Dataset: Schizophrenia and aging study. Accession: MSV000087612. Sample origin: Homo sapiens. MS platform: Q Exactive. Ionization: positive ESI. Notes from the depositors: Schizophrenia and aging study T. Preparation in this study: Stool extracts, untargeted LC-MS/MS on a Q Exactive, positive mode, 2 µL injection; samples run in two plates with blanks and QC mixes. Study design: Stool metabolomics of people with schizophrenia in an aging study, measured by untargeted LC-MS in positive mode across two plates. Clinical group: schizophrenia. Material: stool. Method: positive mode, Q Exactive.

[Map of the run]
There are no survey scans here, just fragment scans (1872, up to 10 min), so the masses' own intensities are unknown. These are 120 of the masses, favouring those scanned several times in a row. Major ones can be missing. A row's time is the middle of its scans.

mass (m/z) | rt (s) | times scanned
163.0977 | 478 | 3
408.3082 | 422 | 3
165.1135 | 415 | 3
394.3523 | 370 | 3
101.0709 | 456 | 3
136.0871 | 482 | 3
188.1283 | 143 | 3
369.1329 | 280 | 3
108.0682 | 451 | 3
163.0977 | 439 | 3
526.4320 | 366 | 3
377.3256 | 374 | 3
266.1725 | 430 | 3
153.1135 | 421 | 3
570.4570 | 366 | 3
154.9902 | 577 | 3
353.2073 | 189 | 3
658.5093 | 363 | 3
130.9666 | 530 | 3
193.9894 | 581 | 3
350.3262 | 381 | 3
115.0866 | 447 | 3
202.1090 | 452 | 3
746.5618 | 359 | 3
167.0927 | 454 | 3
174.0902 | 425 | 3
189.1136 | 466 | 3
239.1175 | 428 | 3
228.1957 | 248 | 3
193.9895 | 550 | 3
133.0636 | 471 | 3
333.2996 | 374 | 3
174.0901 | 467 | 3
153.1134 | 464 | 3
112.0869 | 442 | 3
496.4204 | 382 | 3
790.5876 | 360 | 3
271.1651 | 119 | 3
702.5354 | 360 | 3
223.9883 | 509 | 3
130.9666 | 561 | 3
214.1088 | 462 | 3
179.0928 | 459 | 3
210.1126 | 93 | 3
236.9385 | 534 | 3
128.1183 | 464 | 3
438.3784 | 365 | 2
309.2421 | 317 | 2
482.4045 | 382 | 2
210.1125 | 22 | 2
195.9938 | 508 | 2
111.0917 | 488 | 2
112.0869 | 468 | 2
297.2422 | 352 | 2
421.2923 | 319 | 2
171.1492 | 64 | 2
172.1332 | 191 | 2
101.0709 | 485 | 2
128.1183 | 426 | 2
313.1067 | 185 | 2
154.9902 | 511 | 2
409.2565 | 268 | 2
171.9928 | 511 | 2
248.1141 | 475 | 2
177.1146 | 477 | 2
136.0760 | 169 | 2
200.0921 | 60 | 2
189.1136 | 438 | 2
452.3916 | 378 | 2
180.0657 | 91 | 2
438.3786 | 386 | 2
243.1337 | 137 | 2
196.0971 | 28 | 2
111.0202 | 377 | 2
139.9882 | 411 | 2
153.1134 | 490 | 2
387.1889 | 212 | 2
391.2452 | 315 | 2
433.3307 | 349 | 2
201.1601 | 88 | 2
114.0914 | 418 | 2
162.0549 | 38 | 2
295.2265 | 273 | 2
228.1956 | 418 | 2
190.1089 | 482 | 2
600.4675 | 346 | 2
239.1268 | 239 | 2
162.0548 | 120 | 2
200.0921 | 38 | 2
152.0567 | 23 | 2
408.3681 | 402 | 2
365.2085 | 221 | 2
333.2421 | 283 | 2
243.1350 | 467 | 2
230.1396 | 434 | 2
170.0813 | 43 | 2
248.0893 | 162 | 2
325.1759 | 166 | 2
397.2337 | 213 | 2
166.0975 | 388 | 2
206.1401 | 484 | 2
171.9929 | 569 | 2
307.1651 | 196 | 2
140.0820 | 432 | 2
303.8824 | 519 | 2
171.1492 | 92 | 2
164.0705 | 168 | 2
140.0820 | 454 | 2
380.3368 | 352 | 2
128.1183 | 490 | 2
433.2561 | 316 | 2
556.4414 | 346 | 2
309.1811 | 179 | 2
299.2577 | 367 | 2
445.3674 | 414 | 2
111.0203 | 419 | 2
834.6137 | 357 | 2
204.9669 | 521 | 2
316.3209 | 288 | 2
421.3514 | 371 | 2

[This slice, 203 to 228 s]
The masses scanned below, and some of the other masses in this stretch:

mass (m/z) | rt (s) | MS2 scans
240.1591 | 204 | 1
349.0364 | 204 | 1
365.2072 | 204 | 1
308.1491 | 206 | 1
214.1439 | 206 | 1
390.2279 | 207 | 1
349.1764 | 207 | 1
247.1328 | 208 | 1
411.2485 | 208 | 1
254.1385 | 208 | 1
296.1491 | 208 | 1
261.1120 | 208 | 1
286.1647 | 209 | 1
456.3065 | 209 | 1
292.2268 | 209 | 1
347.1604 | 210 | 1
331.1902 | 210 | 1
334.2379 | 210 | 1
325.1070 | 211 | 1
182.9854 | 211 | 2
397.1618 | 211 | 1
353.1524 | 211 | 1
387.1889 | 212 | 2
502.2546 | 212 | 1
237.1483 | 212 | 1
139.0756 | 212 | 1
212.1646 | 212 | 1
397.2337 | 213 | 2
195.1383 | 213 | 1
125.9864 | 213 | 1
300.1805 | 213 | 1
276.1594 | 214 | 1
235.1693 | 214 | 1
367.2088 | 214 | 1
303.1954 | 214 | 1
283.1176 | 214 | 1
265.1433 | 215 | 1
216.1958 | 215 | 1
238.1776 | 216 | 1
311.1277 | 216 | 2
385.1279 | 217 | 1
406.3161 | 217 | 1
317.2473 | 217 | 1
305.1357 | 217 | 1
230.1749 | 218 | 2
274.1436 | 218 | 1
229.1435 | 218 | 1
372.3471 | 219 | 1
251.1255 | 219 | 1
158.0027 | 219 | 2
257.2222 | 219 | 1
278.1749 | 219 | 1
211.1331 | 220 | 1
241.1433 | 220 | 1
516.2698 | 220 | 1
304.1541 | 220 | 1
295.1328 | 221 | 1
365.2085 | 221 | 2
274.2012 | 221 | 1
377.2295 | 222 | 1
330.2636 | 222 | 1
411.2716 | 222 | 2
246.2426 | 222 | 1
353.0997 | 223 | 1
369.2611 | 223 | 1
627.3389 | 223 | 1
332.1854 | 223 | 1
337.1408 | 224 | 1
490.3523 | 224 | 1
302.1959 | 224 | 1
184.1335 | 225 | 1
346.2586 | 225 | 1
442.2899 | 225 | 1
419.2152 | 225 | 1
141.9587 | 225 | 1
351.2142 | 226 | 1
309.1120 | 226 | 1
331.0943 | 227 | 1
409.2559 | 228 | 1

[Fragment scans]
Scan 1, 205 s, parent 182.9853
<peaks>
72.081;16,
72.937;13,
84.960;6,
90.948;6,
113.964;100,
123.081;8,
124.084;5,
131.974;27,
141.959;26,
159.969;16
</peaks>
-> Likely inorganic or metal-containing ion.

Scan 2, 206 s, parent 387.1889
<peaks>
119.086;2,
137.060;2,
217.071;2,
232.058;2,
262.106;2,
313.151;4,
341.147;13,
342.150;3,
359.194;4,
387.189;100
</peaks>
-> Fragments: 359.194 C18H28N2NaO4+, 341.147 C17H22N2NaO4+. Ion formula probably C19H28N2NaO5+.

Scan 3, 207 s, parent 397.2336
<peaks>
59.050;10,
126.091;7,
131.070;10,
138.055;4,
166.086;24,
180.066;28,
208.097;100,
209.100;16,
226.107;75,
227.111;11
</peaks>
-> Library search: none. Ranked ion formulas (unconfirmed): C20H33N2O6+, score 0.23. Small ions: 166.086 C9H12NO2+, 131.070 C6H11O3+, 126.091 C7H12NO+, 59.050 C3H7O+.

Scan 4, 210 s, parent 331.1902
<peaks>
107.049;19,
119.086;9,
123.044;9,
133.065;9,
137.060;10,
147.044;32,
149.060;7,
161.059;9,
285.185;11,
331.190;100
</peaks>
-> Fragments: 147.044 C9H7O2+, 107.049 C7H7O+. Ion C20H27O4+, likely [M+H]+ of C20H26O4; structure open.

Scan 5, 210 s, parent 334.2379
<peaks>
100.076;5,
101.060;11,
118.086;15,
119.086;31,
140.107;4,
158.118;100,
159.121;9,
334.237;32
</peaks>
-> The ion is C20H32NO3+.

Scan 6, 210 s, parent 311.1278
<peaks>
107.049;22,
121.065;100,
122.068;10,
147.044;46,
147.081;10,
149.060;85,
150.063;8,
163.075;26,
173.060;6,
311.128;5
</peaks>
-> Fragment formulas: 163.075 C10H11O2+, 149.060 C9H9O2+, 147.044 C9H7O2+, 121.065 C8H9O+. The ion is C19H19O4+. Class: Diarylheptanoids.

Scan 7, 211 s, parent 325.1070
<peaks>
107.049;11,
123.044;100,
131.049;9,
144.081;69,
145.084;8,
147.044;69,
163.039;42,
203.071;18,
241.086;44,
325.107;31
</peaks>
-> Peaks explained: 241.086 C15H13O3+, 203.071 C12H11O3+, 163.039 C9H7O3+, 147.044 C9H7O2+, 123.044 C7H7O2+, 107.049 C7H7O+. Ion C19H17O5+, likely [M+H]+ of C19H16O5; structure open.
Possible structures for C19H16O5 [M+H]+ (probability):
O=C(C=Cc1ccc(O)cc1)CC(=O)C=Cc1ccc(O)c(O)c1, p=21%
O=C(C=Cc1ccccc1O)C=C(O)C=Cc1ccc(O)c(O)c1, p=11%
O=C(C=Cc1ccc(O)cc1)CC(=O)C=Cc1ccc(O)cc1O, p=9%
O=C(C=Cc1ccccc1O)CC(=O)C=Cc1cc(O)ccc1O, p=7%
O=C(C=Cc1ccc(O)cc1)CC(=O)C=Cc1cc(O)ccc1O, p=6%
not listed, p=46%

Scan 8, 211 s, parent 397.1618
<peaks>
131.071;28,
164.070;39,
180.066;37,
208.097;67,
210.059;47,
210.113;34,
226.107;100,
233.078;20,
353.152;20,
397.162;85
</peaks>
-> Ion formula probably C18H30KO7+. This ion alone may not settle the call. Some main peaks are unassigned, so the spectrum may be mixed.

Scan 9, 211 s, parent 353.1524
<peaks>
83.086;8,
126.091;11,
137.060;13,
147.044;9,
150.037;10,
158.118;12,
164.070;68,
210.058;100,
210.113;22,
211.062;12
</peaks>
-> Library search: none. Ranked ion formulas (unconfirmed): C17H25N2O4S+, score 0.44. Small ions: 158.118 C8H16NO2+, 137.060 C8H9O2+, 126.091 C7H12NO+, 83.086 C6H11+.

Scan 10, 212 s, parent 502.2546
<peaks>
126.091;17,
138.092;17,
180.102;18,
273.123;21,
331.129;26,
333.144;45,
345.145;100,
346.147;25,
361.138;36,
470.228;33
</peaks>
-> Assigned product ions: 470.228 C25H32N3O6+, 345.145 C18H21N2O5+, 333.144 C17H21N2O5+, 331.129 C17H19N2O5+. Ion C26H36N3O7+, likely [M+H]+ of C26H35N3O7; structure open.

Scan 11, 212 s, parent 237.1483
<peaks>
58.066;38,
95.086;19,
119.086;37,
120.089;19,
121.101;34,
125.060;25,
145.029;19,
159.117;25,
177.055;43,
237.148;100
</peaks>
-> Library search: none. No formula scored well. Small ions: 159.117 C12H15+, 125.060 C7H9O2+, 121.101 C9H13+, 119.086 C9H11+, 58.066 C3H8N+.

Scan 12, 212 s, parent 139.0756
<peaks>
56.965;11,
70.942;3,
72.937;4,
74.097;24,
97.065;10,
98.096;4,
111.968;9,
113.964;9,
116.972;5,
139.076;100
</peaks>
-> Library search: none. No formula scored well. Neutral losses: C2H2O to 97.065. Small ions: 97.065 C6H9O+, 74.097 C4H12N+.

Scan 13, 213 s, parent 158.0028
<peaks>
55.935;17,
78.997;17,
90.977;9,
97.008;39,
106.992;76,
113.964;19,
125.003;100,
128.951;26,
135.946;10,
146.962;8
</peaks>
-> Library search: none. No formula scored well.

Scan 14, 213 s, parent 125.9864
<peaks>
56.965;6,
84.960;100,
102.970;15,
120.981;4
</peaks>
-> Likely calcium adduct ion: CaC3H4NO2+.

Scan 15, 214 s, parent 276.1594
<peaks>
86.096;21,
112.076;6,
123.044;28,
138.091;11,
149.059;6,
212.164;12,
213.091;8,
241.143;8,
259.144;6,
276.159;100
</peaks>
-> Peaks explained: 123.044 C7H7O2+, 86.096 C5H12N+. Ion C16H22NO3+, likely [M+H]+ of C16H21NO3; structure open.
Possible structures for C16H21NO3 [M+H]+ (probability):
O=C(C=CCCc1ccc(O)c(O)c1)N1CCCCC1 (in silico), p=21%
not listed, p=79%

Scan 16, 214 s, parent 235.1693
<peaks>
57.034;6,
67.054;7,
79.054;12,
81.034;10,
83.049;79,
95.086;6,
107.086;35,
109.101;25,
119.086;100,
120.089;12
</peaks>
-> Fragments: 119.086 C9H11+, 107.086 C8H11+, 83.049 C5H7O+. The ion is C15H23O2+. Class: Prenol lipids.

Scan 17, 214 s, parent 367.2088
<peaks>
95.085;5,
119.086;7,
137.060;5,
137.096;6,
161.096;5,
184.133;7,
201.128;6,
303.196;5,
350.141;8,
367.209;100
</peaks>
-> Ion formula probably C18H32NaO6+. This scan alone may not settle the call.

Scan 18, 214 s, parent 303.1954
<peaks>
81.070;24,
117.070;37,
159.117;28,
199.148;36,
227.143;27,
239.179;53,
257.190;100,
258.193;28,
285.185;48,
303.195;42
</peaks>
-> Assigned product ions: 257.190 C18H25O+, 239.179 C18H23+. The ion is C19H27O3+.

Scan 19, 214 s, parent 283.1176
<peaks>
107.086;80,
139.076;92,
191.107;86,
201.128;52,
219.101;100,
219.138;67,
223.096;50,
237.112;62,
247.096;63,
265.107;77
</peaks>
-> Assigned ions: 219.101 C13H15O3+, 139.076 C8H11O2+. Ion C14H19O6+, likely [M+H]+ of C14H18O6; structure open.
Possible structures for C14H18O6 [M+H]+ (probability):
CC1CCC2C(=O)C(=O)OC3OC4(C)CCC1C32OO4, p=20%
not listed, p=80%

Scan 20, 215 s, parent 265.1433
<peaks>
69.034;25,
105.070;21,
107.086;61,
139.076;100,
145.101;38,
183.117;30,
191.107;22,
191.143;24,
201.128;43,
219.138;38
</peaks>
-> Fragment formulas: 201.128 C14H17O+, 139.076 C8H11O2+, 107.086 C8H11+. The ion is C15H21O4+.

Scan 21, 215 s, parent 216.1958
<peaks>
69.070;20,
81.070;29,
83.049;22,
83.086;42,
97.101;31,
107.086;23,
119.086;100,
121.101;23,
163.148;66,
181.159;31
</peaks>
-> Peaks explained: 181.159 C12H21O+, 163.148 C12H19+, 83.086 C6H11+. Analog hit: 12-Hydroxy lauric acid | O=C(O)CCCCCCCCCCCO | [M+H]+ | delta -0.9840 | +HN -O. Likely C12H25NO2, observed as [M+H]+. Most simply O replaced by NH (such as acid to amide), position undetermined. Treat the relationship as a lead only.

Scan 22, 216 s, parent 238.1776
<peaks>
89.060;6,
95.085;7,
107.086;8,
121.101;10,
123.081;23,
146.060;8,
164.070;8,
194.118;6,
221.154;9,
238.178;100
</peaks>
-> Appears at about the same time as scan 21, and together they fit one molecule, C12H25NO2, as [M+H]+ there and [M+Na]+ here. The ion is then C12H25NNaO2+.

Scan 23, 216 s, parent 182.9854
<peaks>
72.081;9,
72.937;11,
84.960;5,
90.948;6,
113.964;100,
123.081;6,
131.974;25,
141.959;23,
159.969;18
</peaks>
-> Likely inorganic or metal-containing ion.

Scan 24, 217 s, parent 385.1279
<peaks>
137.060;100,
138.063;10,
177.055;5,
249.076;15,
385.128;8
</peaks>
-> Fragment formulas: 249.076 C13H13O5+, 177.055 C10H9O3+, 137.060 C8H9O2+. Ion C21H21O7+, likely [M+H]+ of C21H20O7; structure open.

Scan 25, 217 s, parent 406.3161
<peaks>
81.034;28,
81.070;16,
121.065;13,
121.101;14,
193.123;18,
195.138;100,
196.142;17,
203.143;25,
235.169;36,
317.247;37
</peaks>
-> Fragment formulas: 317.247 C21H33O2+, 203.143 C14H19O+, 195.138 C12H19O2+, 81.034 C5H5O+. Ion C21H44NO6+, likely [M+NH4]+ of C21H40O6; structure open.

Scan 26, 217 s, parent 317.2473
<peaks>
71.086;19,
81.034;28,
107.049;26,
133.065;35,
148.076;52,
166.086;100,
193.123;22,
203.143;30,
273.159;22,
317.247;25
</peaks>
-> Assigned product ions: 203.143 C14H19O+, 133.065 C9H9O+. The ion is C21H33O2+.

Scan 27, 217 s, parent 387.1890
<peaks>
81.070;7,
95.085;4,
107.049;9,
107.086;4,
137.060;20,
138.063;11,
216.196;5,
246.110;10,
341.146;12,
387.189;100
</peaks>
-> Ion formula probably C19H28N2NaO5+. This scan alone may not settle the call.

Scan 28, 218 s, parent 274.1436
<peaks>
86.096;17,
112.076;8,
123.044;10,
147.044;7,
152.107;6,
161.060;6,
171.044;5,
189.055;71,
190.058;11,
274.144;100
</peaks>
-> Fragments: 189.055 C11H9O3+, 123.044 C7H7O2+, 112.076 C6H10NO+, 86.096 C5H12N+. Tentatively O=C(C=CC=Cc1ccc(O)c(O)c1)N1CCCCC1 (C16H19NO3, [M+H]+).
Possible structures for C16H19NO3 [M+H]+ (probability):
O=C(C=CC=Cc1ccc(O)c(O)c1)N1CCCCC1, p=65%
not listed, p=35%

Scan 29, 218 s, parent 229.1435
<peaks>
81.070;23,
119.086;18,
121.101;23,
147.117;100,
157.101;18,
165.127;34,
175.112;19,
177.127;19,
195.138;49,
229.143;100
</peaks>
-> Assigned ions: 165.127 C11H17O+, 147.117 C11H15+. Tentative: FA 12:2;O2 (C12H20O4, [M+H]+). Class: fatty acid.

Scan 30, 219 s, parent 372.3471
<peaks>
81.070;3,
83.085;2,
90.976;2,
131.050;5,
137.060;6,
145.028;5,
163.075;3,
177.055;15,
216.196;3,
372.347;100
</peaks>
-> Fragment formulas: 216.196 C12H26NO2+, 81.070 C6H9+. Ion formula probably C22H46NO3+.

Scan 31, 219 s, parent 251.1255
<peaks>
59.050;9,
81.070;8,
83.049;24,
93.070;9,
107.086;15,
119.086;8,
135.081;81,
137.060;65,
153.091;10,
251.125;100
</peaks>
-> Comes out with scan 29, and the two masses fit one molecule, C12H20O4, as [M+H]+ there and [M+Na]+ here. So this ion is probably C12H20NaO4+.

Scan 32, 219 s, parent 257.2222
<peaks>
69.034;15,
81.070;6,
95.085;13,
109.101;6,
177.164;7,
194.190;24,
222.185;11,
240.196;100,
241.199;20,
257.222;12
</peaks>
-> The ion is C14H29N2O2+.
Possible structures (probability):
tetradecanediamide, NC(=O)CCCCCCCCCCCCC(N)=O as [M+H]+, p=23%
13-cyanotridecanoic acid, N#CCCCCCCCCCCCCC(=O)O as [M+NH4]+, p=5%
not listed, p=72%

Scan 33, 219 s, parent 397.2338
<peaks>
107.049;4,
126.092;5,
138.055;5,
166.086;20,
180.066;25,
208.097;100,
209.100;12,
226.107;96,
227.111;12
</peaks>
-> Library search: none. Ranked ion formulas (unconfirmed): C20H33N2O6+, score 0.08. Small ions: 166.086 C9H12NO2+.

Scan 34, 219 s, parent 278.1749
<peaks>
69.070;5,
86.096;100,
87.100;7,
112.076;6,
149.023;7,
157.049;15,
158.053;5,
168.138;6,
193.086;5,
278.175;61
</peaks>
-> Peaks explained: 149.023 C8H5O3+, 86.096 C5H12N+. Likely O=C(CCCCc1ccc(O)c(O)c1)N1CCCCC1 (C16H23NO3, [M+H]+). Class: Piperidines.
Possible structures for C16H23NO3 [M+H]+ (probability):
O=C(CCCCc1ccc(O)c(O)c1)N1CCCCC1, p=77%
not listed, p=23%

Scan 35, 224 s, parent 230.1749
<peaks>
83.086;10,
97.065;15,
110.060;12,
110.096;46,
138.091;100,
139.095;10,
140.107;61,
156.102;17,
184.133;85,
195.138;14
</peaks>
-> Fragments: 184.133 C10H18NO2+, 140.107 C8H14NO+, 110.096 C7H12N+. Ion formula probably C12H24NO3+.

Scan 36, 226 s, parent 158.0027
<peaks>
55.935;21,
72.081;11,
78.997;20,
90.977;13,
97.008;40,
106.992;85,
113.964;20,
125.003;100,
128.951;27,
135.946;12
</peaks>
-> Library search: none. No formula scored well.

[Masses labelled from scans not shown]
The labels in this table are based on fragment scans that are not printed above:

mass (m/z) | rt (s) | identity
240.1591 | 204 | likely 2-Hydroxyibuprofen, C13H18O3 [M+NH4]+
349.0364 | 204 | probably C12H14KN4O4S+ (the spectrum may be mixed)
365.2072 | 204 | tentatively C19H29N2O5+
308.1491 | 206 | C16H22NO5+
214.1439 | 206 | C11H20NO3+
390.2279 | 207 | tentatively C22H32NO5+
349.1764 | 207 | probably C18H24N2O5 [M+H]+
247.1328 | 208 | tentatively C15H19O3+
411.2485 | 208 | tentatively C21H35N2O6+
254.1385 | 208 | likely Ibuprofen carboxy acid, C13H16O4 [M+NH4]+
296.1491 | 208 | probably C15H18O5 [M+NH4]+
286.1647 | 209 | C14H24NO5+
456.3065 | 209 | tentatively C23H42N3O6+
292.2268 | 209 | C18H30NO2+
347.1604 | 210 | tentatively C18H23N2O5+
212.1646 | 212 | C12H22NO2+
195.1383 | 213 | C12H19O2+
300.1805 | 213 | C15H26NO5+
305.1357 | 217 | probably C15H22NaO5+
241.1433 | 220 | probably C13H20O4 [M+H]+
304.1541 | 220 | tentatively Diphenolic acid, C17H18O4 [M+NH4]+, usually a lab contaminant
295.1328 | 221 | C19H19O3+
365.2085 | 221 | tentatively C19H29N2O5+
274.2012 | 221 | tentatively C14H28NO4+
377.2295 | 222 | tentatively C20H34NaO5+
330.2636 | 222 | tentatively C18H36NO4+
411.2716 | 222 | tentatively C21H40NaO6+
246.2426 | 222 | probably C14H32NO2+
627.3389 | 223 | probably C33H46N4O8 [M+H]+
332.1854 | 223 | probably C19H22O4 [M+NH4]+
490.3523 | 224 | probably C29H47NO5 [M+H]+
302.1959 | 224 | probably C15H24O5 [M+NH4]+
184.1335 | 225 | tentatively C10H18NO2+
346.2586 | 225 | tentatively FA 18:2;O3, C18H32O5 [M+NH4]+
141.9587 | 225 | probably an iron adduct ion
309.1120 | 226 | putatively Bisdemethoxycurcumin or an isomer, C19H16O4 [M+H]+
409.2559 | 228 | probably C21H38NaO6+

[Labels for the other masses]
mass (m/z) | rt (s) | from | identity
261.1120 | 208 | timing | probably [M+H-H2O]+ of the molecule that gives 296.1491 (C15H18O5)
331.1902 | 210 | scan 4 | probably C20H26O4 [M+H]+
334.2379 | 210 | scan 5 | C20H32NO3+
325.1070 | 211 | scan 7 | probably C19H16O5 [M+H]+
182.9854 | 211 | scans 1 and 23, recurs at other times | probably an inorganic or metal-containing ion (perhaps background, or a peak's tail)
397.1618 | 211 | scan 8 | tentatively C18H30KO7+ (the spectrum may be mixed)
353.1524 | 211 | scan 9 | not assigned
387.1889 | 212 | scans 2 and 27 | tentatively C19H28N2NaO5+
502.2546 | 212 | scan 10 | probably C26H35N3O7 [M+H]+
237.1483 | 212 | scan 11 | not assigned
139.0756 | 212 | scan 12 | not assigned
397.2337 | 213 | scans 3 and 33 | not assigned
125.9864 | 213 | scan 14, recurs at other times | probably a calcium adduct ion (perhaps background, or a peak's tail)
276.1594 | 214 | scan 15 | probably C16H21NO3 [M+H]+
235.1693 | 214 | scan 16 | C15H23O2+
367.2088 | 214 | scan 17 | tentatively C18H32NaO6+
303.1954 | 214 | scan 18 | C19H27O3+
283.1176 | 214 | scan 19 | probably C14H18O6 [M+H]+
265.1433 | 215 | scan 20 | C15H21O4+
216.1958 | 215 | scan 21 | probably C12H25NO2 [M+H]+
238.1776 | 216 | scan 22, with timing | probably [M+Na]+ of the molecule that gives 216.1958 (C12H25NO2)
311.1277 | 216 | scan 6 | C19H19O4+
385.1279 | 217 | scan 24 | probably C21H20O7 [M+H]+
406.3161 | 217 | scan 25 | probably C21H40O6 [M+NH4]+
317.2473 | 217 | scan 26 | C21H33O2+
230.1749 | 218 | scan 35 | tentatively C12H24NO3+
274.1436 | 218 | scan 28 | tentatively O=C(C=CC=Cc1ccc(O)c(O)c1)N1CCCCC1, C16H19NO3 [M+H]+
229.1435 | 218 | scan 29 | tentatively FA 12:2;O2 or an isomer, C12H20O4 [M+H]+
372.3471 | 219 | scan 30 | tentatively C22H46NO3+
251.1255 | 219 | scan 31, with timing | probably [M+Na]+ of the molecule that gives 229.1435 (tentatively FA 12:2;O2 or an isomer)
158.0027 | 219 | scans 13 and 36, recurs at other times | not assigned (perhaps background, or a peak's tail)
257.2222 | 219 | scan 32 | C14H29N2O2+
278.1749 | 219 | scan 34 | likely O=C(CCCCc1ccc(O)c(O)c1)N1CCCCC1, C16H23NO3 [M+H]+
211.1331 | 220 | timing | probably [M+H-H2O]+ of the molecule that gives 229.1435 (tentatively FA 12:2;O2 or an isomer)
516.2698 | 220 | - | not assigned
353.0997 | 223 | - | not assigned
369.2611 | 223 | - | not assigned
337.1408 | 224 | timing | probably [M+Na]+ of the molecule that gives 332.1854 (C19H22O4)
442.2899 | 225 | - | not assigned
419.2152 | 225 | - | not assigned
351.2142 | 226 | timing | probably [M+Na]+ of the molecule that gives 346.2586 (tentatively FA 18:2;O3)
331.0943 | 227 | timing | probably [M+Na]+ of the molecule that gives 309.1120 (putatively Bisdemethoxycurcumin or an isomer)

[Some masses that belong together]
- At 208 s, 2 masses probably come from one molecule, C15H18O5: 296.1491 [M+NH4]+ and 261.1120 [M+H-H2O]+.
- At 215 s, 2 masses probably come from one molecule, C12H25NO2: 216.1958 [M+H]+ and 238.1776 [M+Na]+.
- At 218 s, 3 masses probably come from one molecule, tentatively FA 12:2;O2 or an isomer (C12H20O4): 229.1435 [M+H]+, 251.1255 [M+Na]+ and 211.1331 [M+H-H2O]+.
- At 223 s, 2 masses probably come from one molecule, C19H22O4: 332.1854 [M+NH4]+ and 337.1408 [M+Na]+.
- At 225 s, 2 masses probably come from one molecule, tentatively FA 18:2;O3 (C18H32O5): 346.2586 [M+NH4]+ and 351.2142 [M+Na]+.
- At 226 s, 2 masses probably come from one molecule, putatively Bisdemethoxycurcumin or an isomer (C19H16O4): 309.1120 [M+H]+ and 331.0943 [M+Na]+.